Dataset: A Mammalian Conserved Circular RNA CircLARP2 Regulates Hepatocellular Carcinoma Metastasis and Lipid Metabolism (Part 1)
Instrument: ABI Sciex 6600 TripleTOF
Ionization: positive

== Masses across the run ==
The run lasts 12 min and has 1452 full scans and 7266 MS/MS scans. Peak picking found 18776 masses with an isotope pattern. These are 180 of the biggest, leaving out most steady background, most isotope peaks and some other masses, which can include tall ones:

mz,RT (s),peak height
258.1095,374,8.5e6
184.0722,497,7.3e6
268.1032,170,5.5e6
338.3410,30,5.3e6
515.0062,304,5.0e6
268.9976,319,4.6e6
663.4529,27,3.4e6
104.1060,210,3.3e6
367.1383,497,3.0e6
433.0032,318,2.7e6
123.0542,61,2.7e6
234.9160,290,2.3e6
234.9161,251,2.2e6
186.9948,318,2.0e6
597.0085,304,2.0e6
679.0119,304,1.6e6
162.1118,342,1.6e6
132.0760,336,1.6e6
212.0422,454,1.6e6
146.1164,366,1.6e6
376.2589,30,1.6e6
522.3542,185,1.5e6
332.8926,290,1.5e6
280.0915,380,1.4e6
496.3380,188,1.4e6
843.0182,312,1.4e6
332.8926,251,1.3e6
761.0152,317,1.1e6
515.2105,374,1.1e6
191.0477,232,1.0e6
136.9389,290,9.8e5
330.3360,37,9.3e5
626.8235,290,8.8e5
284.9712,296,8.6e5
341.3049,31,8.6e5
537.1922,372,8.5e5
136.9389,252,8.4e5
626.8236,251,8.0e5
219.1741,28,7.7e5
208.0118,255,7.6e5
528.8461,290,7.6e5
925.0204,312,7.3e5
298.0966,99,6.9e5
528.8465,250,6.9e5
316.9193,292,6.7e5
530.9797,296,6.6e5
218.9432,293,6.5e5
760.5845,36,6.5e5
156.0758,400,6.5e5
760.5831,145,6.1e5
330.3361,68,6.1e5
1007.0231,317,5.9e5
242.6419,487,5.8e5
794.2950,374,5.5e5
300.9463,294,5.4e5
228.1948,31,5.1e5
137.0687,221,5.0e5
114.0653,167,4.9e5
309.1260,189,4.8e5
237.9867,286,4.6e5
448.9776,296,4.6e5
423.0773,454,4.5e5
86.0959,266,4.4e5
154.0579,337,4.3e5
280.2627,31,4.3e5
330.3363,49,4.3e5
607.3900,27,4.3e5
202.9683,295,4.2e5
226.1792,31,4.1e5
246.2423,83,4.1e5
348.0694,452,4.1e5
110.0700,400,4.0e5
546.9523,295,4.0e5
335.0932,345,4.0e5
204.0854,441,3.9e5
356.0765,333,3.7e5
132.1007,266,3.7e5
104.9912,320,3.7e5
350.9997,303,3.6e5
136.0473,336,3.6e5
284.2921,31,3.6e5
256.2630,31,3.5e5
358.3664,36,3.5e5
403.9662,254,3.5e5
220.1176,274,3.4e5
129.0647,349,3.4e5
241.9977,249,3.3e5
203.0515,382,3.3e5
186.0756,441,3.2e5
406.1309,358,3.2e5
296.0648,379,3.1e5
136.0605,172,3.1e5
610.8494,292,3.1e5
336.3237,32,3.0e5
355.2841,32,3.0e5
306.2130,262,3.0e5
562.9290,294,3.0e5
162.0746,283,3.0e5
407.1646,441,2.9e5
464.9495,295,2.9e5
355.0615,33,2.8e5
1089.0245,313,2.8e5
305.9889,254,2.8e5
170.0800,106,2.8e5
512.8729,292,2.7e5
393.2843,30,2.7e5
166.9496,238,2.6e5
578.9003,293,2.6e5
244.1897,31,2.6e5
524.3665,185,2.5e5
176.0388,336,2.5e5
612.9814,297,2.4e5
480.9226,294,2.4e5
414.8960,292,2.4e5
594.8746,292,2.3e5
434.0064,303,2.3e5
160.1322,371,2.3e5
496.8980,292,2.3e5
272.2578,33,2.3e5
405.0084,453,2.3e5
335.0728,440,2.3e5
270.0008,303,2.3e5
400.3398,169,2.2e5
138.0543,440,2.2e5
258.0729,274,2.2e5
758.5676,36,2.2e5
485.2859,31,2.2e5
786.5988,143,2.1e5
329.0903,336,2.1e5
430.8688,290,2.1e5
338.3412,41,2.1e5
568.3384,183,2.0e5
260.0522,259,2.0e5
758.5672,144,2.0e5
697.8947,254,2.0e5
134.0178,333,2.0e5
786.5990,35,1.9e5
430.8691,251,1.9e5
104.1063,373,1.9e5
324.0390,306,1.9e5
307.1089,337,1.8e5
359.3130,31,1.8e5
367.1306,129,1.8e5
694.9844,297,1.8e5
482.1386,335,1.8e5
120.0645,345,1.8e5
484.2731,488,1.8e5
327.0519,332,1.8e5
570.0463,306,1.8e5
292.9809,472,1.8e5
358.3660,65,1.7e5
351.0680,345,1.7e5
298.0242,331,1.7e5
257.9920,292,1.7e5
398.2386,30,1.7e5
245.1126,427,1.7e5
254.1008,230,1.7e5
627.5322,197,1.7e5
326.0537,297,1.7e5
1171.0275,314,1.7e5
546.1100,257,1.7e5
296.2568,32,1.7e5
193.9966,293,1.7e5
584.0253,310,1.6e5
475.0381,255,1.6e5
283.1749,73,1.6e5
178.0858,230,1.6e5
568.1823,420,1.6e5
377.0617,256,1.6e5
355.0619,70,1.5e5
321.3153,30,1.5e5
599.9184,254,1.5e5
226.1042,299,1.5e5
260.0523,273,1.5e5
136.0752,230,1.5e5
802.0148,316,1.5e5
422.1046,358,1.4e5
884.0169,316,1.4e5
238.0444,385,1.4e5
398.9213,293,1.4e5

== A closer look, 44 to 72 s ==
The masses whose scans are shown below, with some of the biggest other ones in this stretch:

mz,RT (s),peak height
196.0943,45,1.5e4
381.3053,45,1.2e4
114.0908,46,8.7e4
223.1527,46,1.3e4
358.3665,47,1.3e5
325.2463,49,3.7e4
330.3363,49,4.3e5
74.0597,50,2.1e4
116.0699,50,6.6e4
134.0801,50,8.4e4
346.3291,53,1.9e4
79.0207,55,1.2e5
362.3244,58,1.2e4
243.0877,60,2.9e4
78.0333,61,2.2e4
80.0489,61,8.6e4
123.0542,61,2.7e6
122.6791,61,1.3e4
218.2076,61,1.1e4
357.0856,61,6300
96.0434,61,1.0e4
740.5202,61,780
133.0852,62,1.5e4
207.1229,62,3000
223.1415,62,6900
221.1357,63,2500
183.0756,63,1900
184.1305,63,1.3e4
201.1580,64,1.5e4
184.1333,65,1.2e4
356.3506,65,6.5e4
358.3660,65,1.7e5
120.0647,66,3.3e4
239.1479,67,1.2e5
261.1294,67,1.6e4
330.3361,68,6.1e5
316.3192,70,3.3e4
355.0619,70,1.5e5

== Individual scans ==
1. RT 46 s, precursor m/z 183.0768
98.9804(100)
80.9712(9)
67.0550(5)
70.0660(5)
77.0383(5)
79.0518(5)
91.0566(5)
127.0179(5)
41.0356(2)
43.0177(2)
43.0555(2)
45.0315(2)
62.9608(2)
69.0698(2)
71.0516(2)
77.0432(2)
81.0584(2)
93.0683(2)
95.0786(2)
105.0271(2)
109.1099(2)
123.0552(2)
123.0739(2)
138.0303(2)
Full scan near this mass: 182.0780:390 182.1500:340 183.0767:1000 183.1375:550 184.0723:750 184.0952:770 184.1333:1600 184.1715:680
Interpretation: Ion formula probably C6H16O4P+. Some main peaks are unassigned, so the spectrum may be mixed. The spectrum may be mixed.

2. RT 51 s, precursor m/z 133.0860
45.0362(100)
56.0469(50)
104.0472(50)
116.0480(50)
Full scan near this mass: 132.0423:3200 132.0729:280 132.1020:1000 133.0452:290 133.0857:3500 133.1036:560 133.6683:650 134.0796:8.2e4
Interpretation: Ion formula probably C6H13O3+. May be an in-source fragment.

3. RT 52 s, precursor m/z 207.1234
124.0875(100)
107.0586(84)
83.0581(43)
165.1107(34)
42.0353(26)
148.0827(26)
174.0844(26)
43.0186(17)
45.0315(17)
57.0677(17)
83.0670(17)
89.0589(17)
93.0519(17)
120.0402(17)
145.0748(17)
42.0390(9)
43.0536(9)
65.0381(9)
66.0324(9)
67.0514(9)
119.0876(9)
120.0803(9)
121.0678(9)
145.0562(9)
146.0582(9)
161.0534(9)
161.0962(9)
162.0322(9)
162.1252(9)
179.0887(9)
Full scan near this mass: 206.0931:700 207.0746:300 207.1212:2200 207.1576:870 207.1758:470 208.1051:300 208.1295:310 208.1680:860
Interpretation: Ion formula probably C10H15N4O+. The call may need more than this one scan. Some main peaks are unassigned, so the spectrum may be mixed.

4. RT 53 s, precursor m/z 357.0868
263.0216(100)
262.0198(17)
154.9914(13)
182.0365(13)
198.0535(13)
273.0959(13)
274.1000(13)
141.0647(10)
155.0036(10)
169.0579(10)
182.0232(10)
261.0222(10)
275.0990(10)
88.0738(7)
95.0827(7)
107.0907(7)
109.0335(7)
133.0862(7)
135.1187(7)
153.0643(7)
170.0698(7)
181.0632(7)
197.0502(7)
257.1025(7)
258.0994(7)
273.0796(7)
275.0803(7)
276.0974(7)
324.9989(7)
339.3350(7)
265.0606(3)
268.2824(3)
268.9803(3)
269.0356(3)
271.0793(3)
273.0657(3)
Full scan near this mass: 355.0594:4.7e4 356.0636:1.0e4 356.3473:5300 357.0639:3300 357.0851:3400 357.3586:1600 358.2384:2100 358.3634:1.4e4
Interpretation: Ion formula probably C16H18N2NaO4S+. The call may need more than this one scan. The spectrum may be mixed.
Ranked candidates for C16H18N2O4S [M+Na]+: 0.48 Penicillin G, CC1(C)SC2C(NC(=O)Cc3ccccc3)C(=O)N2C1C(=O)O | 0.03 benzylpenillic acid, CC1(C)SC2C(C(=O)O)N=C(Cc3ccccc3)N2C1C(=O)O | 0.03 COC1(N=Cc2ccccc2)C(=O)N2C(C(=O)O)C(C)(C)SC21 | 0.46 something else
Fragment ions: 169.0579: C5H10N2NaO3+ | 261.0222: C13H9O4S+ (C3H9N2Na lost) | 273.0959: C16H17O2S+ (HN2NaO2 lost) | 275.0990: C12H16N2NaO4+ (C4H2S lost) | 276.0974: C16H15NNaO2+ (H3NO2S lost)

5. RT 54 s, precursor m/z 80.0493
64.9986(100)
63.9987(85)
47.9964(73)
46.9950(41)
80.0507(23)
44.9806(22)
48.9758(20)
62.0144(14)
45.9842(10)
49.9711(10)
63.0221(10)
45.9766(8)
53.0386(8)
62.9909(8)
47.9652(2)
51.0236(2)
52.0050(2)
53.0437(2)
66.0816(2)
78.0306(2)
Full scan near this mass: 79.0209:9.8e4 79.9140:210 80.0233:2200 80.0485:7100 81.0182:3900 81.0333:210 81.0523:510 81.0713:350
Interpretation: The ion is C5H6N+. May be an in-source fragment. Some main peaks are unassigned, so the spectrum may be mixed.

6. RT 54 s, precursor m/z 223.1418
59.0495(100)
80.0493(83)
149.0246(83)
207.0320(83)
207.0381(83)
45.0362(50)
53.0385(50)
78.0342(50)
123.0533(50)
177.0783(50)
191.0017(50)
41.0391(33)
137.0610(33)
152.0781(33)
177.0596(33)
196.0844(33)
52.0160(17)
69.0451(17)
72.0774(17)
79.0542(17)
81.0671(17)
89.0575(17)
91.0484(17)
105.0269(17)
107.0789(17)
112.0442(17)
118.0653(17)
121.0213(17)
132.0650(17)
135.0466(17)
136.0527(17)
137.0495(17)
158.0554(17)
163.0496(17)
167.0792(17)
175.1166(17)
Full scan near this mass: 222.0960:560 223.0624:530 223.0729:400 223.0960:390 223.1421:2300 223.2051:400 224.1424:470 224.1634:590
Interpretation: Ion formula probably C10H20N2NaO2+. Another ion of the same compound would help confirm this. Some main peaks are unassigned, so the spectrum may be mixed.

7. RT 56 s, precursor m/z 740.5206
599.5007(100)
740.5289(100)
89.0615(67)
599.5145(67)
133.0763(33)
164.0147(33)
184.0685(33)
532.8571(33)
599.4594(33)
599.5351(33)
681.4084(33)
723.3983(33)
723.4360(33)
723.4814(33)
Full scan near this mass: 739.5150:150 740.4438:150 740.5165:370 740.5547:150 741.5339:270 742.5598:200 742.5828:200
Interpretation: Ion formula probably C41H75NO8P+.

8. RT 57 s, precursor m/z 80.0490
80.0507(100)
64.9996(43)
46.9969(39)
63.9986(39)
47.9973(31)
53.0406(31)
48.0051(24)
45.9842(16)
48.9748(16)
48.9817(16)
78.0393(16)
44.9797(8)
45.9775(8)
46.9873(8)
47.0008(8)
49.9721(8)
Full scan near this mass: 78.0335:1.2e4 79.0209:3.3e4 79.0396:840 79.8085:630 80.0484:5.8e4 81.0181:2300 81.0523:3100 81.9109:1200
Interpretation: The ion is C5H6N+. May be an in-source fragment. Some main peaks are unassigned, so the spectrum may be mixed.

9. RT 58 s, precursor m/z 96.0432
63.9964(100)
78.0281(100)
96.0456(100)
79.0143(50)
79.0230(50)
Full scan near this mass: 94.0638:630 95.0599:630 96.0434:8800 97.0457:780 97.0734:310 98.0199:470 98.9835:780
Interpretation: The ion is C5H6NO+. This scan alone may not settle the call. Some main peaks are unassigned, so the spectrum may be mixed.

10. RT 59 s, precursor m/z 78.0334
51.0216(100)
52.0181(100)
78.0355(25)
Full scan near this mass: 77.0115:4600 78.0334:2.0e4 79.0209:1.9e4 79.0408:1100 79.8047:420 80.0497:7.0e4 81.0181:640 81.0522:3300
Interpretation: Ion formula probably C5H4N+. May be an in-source fragment.
Fragment ions: 51.0216: C4H3+ (HCN lost) | 52.0181: C3H2N+ (C2H2 lost)

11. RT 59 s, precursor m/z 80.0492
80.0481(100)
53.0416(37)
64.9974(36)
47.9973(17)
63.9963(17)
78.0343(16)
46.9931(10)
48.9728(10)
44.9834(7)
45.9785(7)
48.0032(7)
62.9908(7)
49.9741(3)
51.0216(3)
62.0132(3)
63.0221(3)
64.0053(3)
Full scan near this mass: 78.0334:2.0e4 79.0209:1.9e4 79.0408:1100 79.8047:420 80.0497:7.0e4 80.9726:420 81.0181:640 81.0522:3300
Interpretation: The ion is C5H6N+. May be an in-source fragment.

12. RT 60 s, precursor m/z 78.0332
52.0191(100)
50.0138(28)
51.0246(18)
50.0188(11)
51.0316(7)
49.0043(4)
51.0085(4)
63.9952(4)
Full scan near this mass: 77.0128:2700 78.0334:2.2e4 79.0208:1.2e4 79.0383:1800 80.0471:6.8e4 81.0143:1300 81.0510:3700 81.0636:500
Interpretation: Ion C5H4N+, likely [M+H]+ of C5H3N; structure open. This scan alone may not settle the call.
Fragment ions: 52.0191: C3H2N+ (C2H2 lost)

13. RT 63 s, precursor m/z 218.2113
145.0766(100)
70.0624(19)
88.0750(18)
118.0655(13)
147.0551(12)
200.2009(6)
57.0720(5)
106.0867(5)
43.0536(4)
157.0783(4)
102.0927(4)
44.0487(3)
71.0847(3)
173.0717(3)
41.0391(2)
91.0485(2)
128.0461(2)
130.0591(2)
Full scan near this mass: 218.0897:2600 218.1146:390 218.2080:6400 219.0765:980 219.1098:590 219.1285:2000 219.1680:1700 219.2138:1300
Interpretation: Ion formula probably C12H28NO2+. This scan alone may not settle the call. Some main peaks are unassigned, so the spectrum may be mixed.

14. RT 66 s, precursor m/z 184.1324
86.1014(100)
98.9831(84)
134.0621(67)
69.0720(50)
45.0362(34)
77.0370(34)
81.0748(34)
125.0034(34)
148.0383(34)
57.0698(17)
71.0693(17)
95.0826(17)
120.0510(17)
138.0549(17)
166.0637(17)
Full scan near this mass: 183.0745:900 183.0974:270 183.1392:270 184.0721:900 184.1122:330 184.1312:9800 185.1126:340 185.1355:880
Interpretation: Ion formula probably C10H18NO2+. This scan alone may not settle the call. Some main peaks are unassigned, so the spectrum may be mixed.

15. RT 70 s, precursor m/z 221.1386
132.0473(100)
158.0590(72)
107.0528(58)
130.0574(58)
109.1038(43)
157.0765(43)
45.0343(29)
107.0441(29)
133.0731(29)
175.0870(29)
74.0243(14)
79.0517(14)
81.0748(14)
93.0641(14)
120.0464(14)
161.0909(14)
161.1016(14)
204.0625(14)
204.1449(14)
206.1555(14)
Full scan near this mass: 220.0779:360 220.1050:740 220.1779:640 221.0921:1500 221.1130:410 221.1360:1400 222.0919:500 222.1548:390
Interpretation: Ion formula probably C10H21O5+. Another ion of the same compound would help confirm this. Some main peaks are unassigned, so the spectrum may be mixed. The spectrum may be mixed.

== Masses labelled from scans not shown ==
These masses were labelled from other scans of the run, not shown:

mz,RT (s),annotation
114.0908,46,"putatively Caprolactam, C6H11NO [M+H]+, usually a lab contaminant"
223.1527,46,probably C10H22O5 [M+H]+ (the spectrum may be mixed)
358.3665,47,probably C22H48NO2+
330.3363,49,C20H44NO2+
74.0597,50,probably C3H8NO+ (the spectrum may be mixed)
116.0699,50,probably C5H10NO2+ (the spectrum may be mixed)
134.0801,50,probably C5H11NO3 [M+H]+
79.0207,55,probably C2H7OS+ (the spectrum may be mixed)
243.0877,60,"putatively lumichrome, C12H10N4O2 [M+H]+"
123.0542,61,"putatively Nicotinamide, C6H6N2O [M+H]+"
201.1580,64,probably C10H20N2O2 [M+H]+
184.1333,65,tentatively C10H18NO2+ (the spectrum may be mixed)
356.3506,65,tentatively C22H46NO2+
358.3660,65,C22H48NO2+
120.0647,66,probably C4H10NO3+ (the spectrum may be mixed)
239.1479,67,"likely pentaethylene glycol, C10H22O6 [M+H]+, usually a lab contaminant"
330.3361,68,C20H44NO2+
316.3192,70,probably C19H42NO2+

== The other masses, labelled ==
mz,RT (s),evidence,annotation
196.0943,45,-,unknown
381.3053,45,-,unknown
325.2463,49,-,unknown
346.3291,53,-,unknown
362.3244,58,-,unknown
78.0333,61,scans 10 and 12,probably C5H3N [M+H]+
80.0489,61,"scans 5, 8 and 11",probably C5H6N+ (the spectrum may be mixed)
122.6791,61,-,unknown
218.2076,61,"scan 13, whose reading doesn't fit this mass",unknown
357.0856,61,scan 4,tentatively C16H18N2NaO4S+ (the spectrum may be mixed)
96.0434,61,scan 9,probably C5H6NO+ (the spectrum may be mixed)
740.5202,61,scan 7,tentatively C41H75NO8P+
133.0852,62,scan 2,tentatively C6H13O3+
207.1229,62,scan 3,tentatively C10H15N4O+ (the spectrum may be mixed)
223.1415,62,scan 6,tentatively C10H20N2NaO2+ (the spectrum may be mixed)
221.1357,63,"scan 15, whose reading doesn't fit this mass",unknown
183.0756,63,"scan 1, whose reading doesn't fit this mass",unknown
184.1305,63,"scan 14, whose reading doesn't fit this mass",unknown
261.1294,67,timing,"probably [M+Na]+ of the molecule that gives 239.1479 (likely pentaethylene glycol), usually a lab contaminant"
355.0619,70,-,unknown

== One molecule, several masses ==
- At 67 s, 2 masses probably come from one molecule, likely pentaethylene glycol (C10H22O6), usually a lab contaminant: 239.1479 [M+H]+ and 261.1294 [M+Na]+.